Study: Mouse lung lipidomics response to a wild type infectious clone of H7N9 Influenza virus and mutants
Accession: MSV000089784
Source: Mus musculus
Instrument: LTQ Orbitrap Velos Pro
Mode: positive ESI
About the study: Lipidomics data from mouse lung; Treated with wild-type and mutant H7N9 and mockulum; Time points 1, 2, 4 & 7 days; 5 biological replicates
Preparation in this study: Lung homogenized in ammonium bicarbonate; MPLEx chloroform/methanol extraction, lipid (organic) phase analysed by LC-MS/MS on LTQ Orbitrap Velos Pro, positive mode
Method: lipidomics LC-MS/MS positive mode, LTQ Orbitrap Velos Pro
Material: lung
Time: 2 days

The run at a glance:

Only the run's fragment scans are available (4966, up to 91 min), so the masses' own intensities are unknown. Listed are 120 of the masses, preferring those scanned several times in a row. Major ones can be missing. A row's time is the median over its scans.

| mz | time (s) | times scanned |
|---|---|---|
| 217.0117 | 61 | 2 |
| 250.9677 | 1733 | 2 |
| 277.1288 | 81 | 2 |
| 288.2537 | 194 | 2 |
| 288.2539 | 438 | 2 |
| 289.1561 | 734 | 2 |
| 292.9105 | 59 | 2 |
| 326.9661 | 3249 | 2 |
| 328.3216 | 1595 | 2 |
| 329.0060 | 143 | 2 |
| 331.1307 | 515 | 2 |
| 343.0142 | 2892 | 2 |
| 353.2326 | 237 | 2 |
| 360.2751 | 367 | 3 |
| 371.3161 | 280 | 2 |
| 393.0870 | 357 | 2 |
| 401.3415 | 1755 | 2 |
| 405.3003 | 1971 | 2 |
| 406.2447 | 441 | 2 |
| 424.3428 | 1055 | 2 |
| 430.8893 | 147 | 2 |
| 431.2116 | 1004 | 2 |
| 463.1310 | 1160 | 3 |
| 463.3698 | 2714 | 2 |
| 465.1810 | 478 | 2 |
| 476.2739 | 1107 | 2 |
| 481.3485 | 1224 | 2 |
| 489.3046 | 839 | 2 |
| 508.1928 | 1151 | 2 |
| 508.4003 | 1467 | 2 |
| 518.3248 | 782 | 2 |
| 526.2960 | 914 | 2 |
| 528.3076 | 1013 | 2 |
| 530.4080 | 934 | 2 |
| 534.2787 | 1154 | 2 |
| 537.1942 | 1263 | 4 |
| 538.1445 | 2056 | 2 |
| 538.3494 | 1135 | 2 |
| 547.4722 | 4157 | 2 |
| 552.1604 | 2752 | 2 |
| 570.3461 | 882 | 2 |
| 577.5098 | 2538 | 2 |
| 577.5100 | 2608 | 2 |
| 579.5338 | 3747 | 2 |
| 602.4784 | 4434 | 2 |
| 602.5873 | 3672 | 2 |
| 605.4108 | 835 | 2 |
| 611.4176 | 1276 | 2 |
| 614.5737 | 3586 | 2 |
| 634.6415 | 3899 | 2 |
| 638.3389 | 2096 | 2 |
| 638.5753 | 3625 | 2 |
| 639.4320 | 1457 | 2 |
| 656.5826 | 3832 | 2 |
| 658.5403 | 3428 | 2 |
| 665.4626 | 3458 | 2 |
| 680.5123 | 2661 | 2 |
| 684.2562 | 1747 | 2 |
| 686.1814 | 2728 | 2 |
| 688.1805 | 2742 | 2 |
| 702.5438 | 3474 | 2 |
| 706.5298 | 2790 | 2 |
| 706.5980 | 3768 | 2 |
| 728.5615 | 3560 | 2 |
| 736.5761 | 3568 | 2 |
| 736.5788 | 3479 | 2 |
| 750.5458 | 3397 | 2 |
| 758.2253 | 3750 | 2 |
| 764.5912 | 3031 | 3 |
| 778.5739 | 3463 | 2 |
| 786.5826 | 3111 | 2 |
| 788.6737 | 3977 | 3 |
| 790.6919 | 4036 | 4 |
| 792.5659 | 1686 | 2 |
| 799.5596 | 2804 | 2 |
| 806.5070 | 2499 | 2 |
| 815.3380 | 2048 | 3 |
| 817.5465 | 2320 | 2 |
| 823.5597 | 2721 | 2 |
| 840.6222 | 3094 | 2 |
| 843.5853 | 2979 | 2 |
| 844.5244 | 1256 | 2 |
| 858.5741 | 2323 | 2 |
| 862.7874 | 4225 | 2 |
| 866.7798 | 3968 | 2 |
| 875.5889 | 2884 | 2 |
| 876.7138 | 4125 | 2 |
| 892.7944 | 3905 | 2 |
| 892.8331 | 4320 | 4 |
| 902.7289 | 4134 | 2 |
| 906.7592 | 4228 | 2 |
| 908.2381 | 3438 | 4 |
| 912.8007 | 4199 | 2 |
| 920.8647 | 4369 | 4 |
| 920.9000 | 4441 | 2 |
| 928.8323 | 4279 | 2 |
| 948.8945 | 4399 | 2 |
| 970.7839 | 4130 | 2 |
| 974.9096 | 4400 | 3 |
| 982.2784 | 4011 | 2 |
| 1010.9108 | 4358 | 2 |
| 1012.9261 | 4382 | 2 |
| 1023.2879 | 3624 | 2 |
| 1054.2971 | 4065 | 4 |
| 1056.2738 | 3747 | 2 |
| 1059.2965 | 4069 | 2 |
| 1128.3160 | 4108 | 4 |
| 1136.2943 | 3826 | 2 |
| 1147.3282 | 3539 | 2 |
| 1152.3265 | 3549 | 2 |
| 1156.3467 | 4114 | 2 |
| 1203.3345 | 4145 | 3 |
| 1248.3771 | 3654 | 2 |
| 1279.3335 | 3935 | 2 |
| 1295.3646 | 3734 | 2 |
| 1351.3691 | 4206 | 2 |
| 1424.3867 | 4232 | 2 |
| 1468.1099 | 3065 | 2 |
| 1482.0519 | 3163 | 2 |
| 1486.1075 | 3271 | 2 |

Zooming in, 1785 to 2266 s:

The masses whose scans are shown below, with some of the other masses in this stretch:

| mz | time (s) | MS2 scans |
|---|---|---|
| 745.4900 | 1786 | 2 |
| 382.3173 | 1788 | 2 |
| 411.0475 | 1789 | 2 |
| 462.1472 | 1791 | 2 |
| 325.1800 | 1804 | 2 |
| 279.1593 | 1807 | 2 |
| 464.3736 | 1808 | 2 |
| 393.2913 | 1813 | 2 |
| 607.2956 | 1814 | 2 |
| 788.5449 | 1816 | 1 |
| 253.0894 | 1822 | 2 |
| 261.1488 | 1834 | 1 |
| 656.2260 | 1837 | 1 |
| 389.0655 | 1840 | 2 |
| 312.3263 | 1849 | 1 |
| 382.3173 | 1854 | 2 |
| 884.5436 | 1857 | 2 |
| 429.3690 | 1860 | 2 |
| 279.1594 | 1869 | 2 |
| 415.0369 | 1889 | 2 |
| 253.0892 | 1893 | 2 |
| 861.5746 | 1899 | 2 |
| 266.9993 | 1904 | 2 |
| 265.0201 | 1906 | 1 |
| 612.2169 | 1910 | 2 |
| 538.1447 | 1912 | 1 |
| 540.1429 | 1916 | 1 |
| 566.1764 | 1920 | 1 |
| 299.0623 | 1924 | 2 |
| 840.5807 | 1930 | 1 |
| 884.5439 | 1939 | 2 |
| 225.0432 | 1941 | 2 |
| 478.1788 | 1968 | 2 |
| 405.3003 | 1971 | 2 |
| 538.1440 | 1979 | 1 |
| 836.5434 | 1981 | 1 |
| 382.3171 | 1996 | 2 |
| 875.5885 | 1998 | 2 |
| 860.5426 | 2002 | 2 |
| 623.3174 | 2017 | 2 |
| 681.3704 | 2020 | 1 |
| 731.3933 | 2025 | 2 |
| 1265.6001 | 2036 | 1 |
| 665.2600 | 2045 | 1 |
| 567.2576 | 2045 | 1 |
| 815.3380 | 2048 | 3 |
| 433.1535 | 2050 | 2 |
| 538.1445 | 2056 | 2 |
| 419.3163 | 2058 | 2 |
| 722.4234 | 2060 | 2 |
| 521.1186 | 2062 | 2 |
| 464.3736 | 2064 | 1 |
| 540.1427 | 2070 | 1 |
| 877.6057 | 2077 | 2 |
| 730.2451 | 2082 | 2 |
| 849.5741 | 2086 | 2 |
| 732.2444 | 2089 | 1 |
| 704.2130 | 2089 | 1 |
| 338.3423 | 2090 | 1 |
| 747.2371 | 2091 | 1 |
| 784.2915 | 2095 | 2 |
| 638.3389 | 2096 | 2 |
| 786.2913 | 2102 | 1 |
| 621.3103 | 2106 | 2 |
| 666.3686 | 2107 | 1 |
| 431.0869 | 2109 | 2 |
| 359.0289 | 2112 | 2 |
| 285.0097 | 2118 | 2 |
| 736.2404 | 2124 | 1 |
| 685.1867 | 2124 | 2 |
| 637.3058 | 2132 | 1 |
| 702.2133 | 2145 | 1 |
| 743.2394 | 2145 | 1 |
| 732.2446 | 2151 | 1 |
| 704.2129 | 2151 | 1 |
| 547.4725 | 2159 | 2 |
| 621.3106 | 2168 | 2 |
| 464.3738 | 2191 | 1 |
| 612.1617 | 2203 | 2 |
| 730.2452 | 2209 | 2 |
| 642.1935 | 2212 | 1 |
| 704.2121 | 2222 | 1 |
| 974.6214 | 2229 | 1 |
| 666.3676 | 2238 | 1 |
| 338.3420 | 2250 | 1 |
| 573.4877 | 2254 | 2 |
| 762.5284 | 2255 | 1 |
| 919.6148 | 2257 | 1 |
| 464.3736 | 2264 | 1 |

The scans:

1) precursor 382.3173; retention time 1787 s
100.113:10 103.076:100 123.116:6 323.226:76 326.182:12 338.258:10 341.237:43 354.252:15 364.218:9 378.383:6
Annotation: By mass alone: 123.116 C9H15+, 103.076 C5H11O2+, 100.113 C6H14N+. Formula: undetermined. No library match.

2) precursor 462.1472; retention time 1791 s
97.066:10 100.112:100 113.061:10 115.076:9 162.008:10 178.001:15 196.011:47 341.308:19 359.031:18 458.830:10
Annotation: By mass alone: 115.076 C6H11O2+, 113.061 C6H9O2+, 100.112 C6H14N+. Formula: undetermined. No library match.

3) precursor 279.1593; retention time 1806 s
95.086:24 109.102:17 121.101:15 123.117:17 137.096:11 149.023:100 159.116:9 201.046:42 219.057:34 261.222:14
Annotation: Ion C16H23O4+, likely [M+H]+ of C16H22O4; structure open.
Peaks: 95.086 = C7H11+; 109.102 = C8H13+; 121.101 = C9H13+; 123.117 = C9H15+; 137.096 = C9H13O+; 149.023 = C8H5O3+

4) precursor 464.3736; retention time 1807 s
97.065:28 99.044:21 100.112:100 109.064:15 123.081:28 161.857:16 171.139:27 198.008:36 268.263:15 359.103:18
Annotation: Tentative composition C28H50NO4+.
Peaks: 97.065 = C6H9O+; 99.044 = C5H7O2+; 100.112 = C6H14N+; 109.064 = C7H9O+; 123.081 = C8H11O+; 171.139 = C10H19O2+; 268.263 = C17H34NO+

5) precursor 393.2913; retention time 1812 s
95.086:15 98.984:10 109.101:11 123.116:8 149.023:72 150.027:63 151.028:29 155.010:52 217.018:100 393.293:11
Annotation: By mass alone: 123.116 C9H15+, 109.101 C8H13+, 95.086 C7H11+. Formula: undetermined. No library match.

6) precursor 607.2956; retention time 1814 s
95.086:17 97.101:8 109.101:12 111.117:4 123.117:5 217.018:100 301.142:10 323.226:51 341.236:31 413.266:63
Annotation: By mass alone: 123.117 C9H15+, 109.101 C8H13+, 97.101 C7H13+, 95.086 C7H11+. Formula: undetermined. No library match.

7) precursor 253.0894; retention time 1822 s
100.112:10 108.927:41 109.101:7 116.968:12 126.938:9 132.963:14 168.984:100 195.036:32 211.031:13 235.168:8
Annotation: By mass alone: 109.101 C8H13+. Formula: undetermined. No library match.

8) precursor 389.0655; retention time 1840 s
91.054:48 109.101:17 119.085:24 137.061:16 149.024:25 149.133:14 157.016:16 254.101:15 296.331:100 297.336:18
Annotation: By mass alone: 149.133 C11H17+, 137.061 C8H9O2+, 119.085 C9H11+, 109.101 C8H13+, 91.054 C7H7+. Possible markers: 91.054 (benzyl or tropylium). Formula: undetermined. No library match.

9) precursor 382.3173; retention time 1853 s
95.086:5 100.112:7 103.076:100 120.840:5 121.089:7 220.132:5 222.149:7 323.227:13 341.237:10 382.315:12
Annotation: By mass alone: 103.076 C5H11O2+, 100.112 C6H14N+. Formula: undetermined. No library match.

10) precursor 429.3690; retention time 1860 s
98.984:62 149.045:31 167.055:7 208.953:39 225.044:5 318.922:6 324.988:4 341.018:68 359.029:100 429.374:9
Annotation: Likely siloxane background ion.

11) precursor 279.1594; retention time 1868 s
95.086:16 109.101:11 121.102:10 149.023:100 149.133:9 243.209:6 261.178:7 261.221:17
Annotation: Ion C16H23O4+, likely [M+H]+ of C16H22O4; structure open. Likely class: Benzene and substituted derivatives.
Peaks: 95.086 = C7H11+; 109.101 = C8H13+; 121.102 = C9H13+; 149.023 = C8H5O3+; 149.133 = C11H17+

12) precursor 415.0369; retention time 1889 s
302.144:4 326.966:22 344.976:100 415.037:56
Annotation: Likely inorganic or metal-containing ion.

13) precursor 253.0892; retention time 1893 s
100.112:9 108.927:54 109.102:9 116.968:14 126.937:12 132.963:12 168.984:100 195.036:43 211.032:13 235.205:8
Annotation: By mass alone: 109.102 C8H13+. Formula: undetermined. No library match.

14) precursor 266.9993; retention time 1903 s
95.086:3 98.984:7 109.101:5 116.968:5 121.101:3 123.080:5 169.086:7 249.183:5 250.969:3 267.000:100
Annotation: Formula: undetermined. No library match.

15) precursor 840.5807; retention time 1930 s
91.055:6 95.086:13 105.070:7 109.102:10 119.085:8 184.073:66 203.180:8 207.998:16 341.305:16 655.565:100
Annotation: By mass alone: 119.085 C9H11+, 109.102 C8H13+, 105.070 C8H9+, 95.086 C7H11+, 91.055 C7H7+. Formula: undetermined. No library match.

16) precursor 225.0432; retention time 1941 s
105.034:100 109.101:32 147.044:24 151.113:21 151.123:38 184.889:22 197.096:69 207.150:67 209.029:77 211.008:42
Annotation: Formula: undetermined. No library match.

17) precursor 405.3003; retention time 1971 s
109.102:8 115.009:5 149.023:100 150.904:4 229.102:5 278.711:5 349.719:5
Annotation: Tentative composition C25H41O4+.
Structure candidates for C25H40O4 [M+H]+, most likely first: 0.11 2-(5-ethyl-13-methyltetradecan-7-yl)oxycarbonylbenzoic acid, CCCCC(CC)CC(CCCCCC(C)C)OC(=O)c1ccccc1C(=O)O; 0.06 2-(3,14-dimethylpentadecan-4-yloxycarbonyl)benzoic acid, CCC(C)C(CCCCCCCCCC(C)C)OC(=O)c1ccccc1C(=O)O; 0.04 2-(3-methylhexadecan-4-yloxycarbonyl)benzoic acid, CCCCCCCCCCCCC(OC(=O)c1ccccc1C(=O)O)C(C)CC; 0.79 other
Peaks: 109.102 = C8H13+; 149.023 = C8H5O3+

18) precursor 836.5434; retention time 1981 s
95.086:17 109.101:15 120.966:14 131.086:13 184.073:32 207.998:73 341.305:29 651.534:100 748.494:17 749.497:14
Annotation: The ion is C46H79NO10P+.
Peaks: 95.086 = C7H11+; 109.101 = C8H13+; 131.086 = C10H11+; 184.073 = C5H15NO4P+; 341.305 = C21H41O3+; 748.494 = C42H71NO8P+

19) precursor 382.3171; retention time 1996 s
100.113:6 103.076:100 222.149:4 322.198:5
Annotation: By mass alone: 103.076 C5H11O2+, 100.113 C6H14N+. Formula: undetermined. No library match.

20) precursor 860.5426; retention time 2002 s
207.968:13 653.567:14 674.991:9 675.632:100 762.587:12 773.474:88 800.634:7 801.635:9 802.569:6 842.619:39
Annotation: Tentative composition C46H80NNaO10P+. This ion alone may not settle the call.

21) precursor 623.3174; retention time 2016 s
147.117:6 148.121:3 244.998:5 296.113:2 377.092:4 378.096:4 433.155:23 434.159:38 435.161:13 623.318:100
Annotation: Tentative composition C33H51O7P2+. What was isolated is the M+2 isotope of that ion.

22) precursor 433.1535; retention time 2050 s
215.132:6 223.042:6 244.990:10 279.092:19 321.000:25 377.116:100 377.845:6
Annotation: Tentative formulas, best first: C20H25N4O5S+ 0.19. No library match.

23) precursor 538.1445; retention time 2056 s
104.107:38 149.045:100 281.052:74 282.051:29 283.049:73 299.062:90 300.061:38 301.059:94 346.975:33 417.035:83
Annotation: By mass alone: 104.107 C5H14NO+. Possible markers: 104.107 (choline). Formula: undetermined. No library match.

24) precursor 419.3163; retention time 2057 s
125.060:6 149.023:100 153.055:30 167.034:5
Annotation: Ion C26H43O4+, likely [M+H]+ of C26H42O4; structure open.
Structure candidates for C26H42O4 [M+H]+, most likely first: 0.14 Diisononyl phthalate, CC(C)CCCCCCOC(=O)c1ccccc1C(=O)OCCCCCCC(C)C; 0.06 Dinonyl phthalate, CCCCCCCCCOC(=O)c1ccccc1C(=O)OCCCCCCCCC; 0.06 Octyl decyl phthalate, CCCCCCCCCCOC(=O)c1ccccc1C(=O)OCCCCCCCC; 0.03 bis(2-ethylheptyl) benzene-1,2-dicarboxylate, CCCCCC(CC)COC(=O)c1ccccc1C(=O)OCC(CC)CCCCC; 0.71 other
Peaks: 125.060 = C7H9O2+; 149.023 = C8H5O3+; 153.055 = C8H9O3+; 167.034 = C8H7O4+

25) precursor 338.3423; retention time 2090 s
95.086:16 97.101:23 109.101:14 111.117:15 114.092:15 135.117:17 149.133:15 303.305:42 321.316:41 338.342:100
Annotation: Ion C22H44NO+, likely [M+H]+ of C22H43NO; structure open. Likely class: Fatty Acyls.
Peaks: 95.086 = C7H11+; 97.101 = C7H13+; 109.101 = C8H13+; 111.117 = C8H15+; 114.092 = C6H12NO+; 135.117 = C10H15+; 149.133 = C11H17+; 303.305 = C22H39+; 321.316 = C22H41O+; 338.342 = C22H44NO+ precursor

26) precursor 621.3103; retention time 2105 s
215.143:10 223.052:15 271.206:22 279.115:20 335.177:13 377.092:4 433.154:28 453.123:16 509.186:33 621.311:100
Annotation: Ion C33H51O7P2+, likely [M+H]+ of C33H50O7P2; structure open. Likely class: Benzene and substituted derivatives.
Peaks: 215.143 = C15H19O+; 223.052 = C11H12O3P+; 271.206 = C19H27O+; 279.115 = C15H20O3P+; 335.177 = C19H28O3P+; 377.092 = C15H23O7P2+; 433.154 = C19H31O7P2+; 453.123 = C21H27O7P2+; 509.186 = C25H35O7P2+; 621.311 = C33H51O7P2+ precursor

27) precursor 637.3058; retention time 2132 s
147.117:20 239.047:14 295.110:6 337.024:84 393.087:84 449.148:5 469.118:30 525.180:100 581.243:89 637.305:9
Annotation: Tentative composition C33H51O8P2+.
Structure candidates for C33H50O8P2 [M+H]+, most likely first: 0.28 CC(C)(C)c1ccc(OP2(=O)OCC3(CO2)COP(=O)(Oc2ccc(C(C)(C)C)cc2C(C)(C)C)OC3)c(C(C)(C)C)c1; 0.72 other
Peaks: 147.117 = C11H15+; 239.047 = C11H12O4P+; 295.110 = C15H20O4P+; 337.024 = C11H15O8P2+; 393.087 = C15H23O8P2+; 449.148 = C19H31O8P2+; 469.118 = C21H27O8P2+; 525.180 = C25H35O8P2+; 581.243 = C29H43O8P2+; 637.305 = C33H51O8P2+ precursor

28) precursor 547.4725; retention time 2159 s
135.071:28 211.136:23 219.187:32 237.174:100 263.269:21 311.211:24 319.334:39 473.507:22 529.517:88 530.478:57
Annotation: The ion is C35H63O4+. A better scan would help confirm this. Some main peaks are unassigned, so the spectrum may be mixed.

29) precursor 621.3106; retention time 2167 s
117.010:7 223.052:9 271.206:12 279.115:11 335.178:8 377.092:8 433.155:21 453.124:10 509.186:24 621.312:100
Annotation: Ion C33H51O7P2+, likely [M+H]+ of C33H50O7P2; structure open. Likely class: Benzene and substituted derivatives.
Peaks: 223.052 = C11H12O3P+; 271.206 = C19H27O+; 279.115 = C15H20O3P+; 335.178 = C19H28O3P+; 377.092 = C15H23O7P2+; 433.155 = C19H31O7P2+; 453.124 = C21H27O7P2+; 509.186 = C25H35O7P2+; 621.312 = C33H51O7P2+ precursor

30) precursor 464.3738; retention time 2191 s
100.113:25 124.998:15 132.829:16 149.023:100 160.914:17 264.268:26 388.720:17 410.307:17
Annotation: The ion is C28H50NO4+.
Peaks: 149.023 = C8H5O3+; 264.268 = C18H34N+

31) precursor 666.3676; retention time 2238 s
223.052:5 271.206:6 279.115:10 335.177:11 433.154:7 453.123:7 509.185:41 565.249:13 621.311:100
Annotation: Precursor loses C2H7N to 621.311. Tentative formulas, best first: C29H57NNaO14+ 0.18. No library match.

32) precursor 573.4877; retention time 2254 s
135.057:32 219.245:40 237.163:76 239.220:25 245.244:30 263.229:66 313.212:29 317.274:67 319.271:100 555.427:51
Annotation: Tentative composition C37H65O4+.

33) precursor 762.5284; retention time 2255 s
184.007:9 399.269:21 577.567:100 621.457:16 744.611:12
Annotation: Tentative composition C40H77NO10P+. This ion alone may not settle the call.

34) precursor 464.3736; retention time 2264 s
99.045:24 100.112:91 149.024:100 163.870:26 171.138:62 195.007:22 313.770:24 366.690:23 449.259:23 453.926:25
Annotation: The ion is C28H50NO4+. Likely class: Benzene and substituted derivatives.
Peaks: 99.045 = C5H7O2+; 149.024 = C8H5O3+; 171.138 = C10H19O2+

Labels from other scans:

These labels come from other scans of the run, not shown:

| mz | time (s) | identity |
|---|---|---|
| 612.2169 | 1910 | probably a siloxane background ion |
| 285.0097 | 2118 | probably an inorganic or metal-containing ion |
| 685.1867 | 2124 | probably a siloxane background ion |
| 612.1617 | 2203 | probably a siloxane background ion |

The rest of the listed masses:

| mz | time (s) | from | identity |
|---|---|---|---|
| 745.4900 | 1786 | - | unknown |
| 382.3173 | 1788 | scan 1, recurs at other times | unknown (perhaps background, or a peak's tail) |
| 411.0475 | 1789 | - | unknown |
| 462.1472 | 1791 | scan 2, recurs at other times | unknown (perhaps background, or a peak's tail) |
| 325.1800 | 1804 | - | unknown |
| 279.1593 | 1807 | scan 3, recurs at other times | probably C16H22O4 [M+H]+ (perhaps background, or a peak's tail) |
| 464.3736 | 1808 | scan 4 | tentatively C28H50NO4+ |
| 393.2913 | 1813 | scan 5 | unknown |
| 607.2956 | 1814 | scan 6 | unknown |
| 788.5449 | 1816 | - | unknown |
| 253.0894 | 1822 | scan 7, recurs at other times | unknown (perhaps background, or a peak's tail) |
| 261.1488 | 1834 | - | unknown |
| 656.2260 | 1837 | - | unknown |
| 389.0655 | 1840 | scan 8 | unknown |
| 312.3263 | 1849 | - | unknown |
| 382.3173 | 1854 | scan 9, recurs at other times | unknown (perhaps background, or a peak's tail) |
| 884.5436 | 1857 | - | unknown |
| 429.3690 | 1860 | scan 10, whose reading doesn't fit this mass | unknown |
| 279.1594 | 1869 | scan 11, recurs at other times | probably C16H22O4 [M+H]+ (perhaps background, or a peak's tail) |
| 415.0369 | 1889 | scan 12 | probably an inorganic or metal-containing ion |
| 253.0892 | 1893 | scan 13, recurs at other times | unknown (perhaps background, or a peak's tail) |
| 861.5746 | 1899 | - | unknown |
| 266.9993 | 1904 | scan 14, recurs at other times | unknown (perhaps background, or a peak's tail) |
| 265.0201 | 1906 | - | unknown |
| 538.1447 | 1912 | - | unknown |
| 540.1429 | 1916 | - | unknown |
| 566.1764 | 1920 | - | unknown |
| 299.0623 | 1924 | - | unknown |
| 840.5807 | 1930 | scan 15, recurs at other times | unknown (perhaps background, or a peak's tail) |
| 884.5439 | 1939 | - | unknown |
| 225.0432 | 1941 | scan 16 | unknown |
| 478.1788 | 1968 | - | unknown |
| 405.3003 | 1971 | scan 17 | tentatively C25H41O4+ |
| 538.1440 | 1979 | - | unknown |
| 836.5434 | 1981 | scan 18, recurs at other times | C46H79NO10P+ (perhaps background, or a peak's tail) |
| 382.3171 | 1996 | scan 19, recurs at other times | unknown (perhaps background, or a peak's tail) |
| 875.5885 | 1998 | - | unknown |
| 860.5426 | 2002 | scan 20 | tentatively C46H80NNaO10P+ |
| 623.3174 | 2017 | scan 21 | perhaps an isotope peak of C33H51O7P2+ |
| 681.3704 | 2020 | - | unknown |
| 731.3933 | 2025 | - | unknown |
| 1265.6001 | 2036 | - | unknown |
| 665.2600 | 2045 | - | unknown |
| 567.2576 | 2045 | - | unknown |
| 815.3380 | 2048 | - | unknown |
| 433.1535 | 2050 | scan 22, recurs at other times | unknown (perhaps background, or a peak's tail) |
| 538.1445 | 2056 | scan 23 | unknown |
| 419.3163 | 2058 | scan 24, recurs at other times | probably C26H42O4 [M+H]+ (perhaps background, or a peak's tail) |
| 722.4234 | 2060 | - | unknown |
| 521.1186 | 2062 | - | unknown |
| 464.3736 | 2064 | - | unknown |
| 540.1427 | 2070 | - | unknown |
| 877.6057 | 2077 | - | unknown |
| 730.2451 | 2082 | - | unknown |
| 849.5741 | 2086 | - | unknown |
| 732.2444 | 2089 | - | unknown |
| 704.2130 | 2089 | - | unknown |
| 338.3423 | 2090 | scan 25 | probably C22H43NO [M+H]+ |
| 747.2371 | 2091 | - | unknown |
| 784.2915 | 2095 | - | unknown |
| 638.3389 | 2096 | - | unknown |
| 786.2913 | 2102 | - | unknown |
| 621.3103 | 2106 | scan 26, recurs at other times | probably C33H50O7P2 [M+H]+ (perhaps background, or a peak's tail) |
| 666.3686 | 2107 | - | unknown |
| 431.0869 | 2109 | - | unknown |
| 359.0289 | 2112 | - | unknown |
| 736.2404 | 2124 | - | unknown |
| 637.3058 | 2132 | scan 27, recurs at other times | tentatively C33H51O8P2+ (perhaps background, or a peak's tail) |
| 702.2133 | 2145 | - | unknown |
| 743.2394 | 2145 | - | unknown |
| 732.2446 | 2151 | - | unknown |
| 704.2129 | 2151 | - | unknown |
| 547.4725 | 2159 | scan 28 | probably C35H63O4+ (the spectrum may be mixed) |
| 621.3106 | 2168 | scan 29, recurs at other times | probably C33H50O7P2 [M+H]+ (perhaps background, or a peak's tail) |
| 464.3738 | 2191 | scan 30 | C28H50NO4+ |
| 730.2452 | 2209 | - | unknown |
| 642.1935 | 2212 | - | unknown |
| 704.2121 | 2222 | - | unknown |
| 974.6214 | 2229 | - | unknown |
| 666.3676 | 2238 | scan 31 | unknown |
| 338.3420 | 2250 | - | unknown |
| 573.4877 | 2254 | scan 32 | tentatively C37H65O4+ |
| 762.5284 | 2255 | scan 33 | tentatively C40H77NO10P+ |
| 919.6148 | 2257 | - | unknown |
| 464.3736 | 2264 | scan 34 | C28H50NO4+ |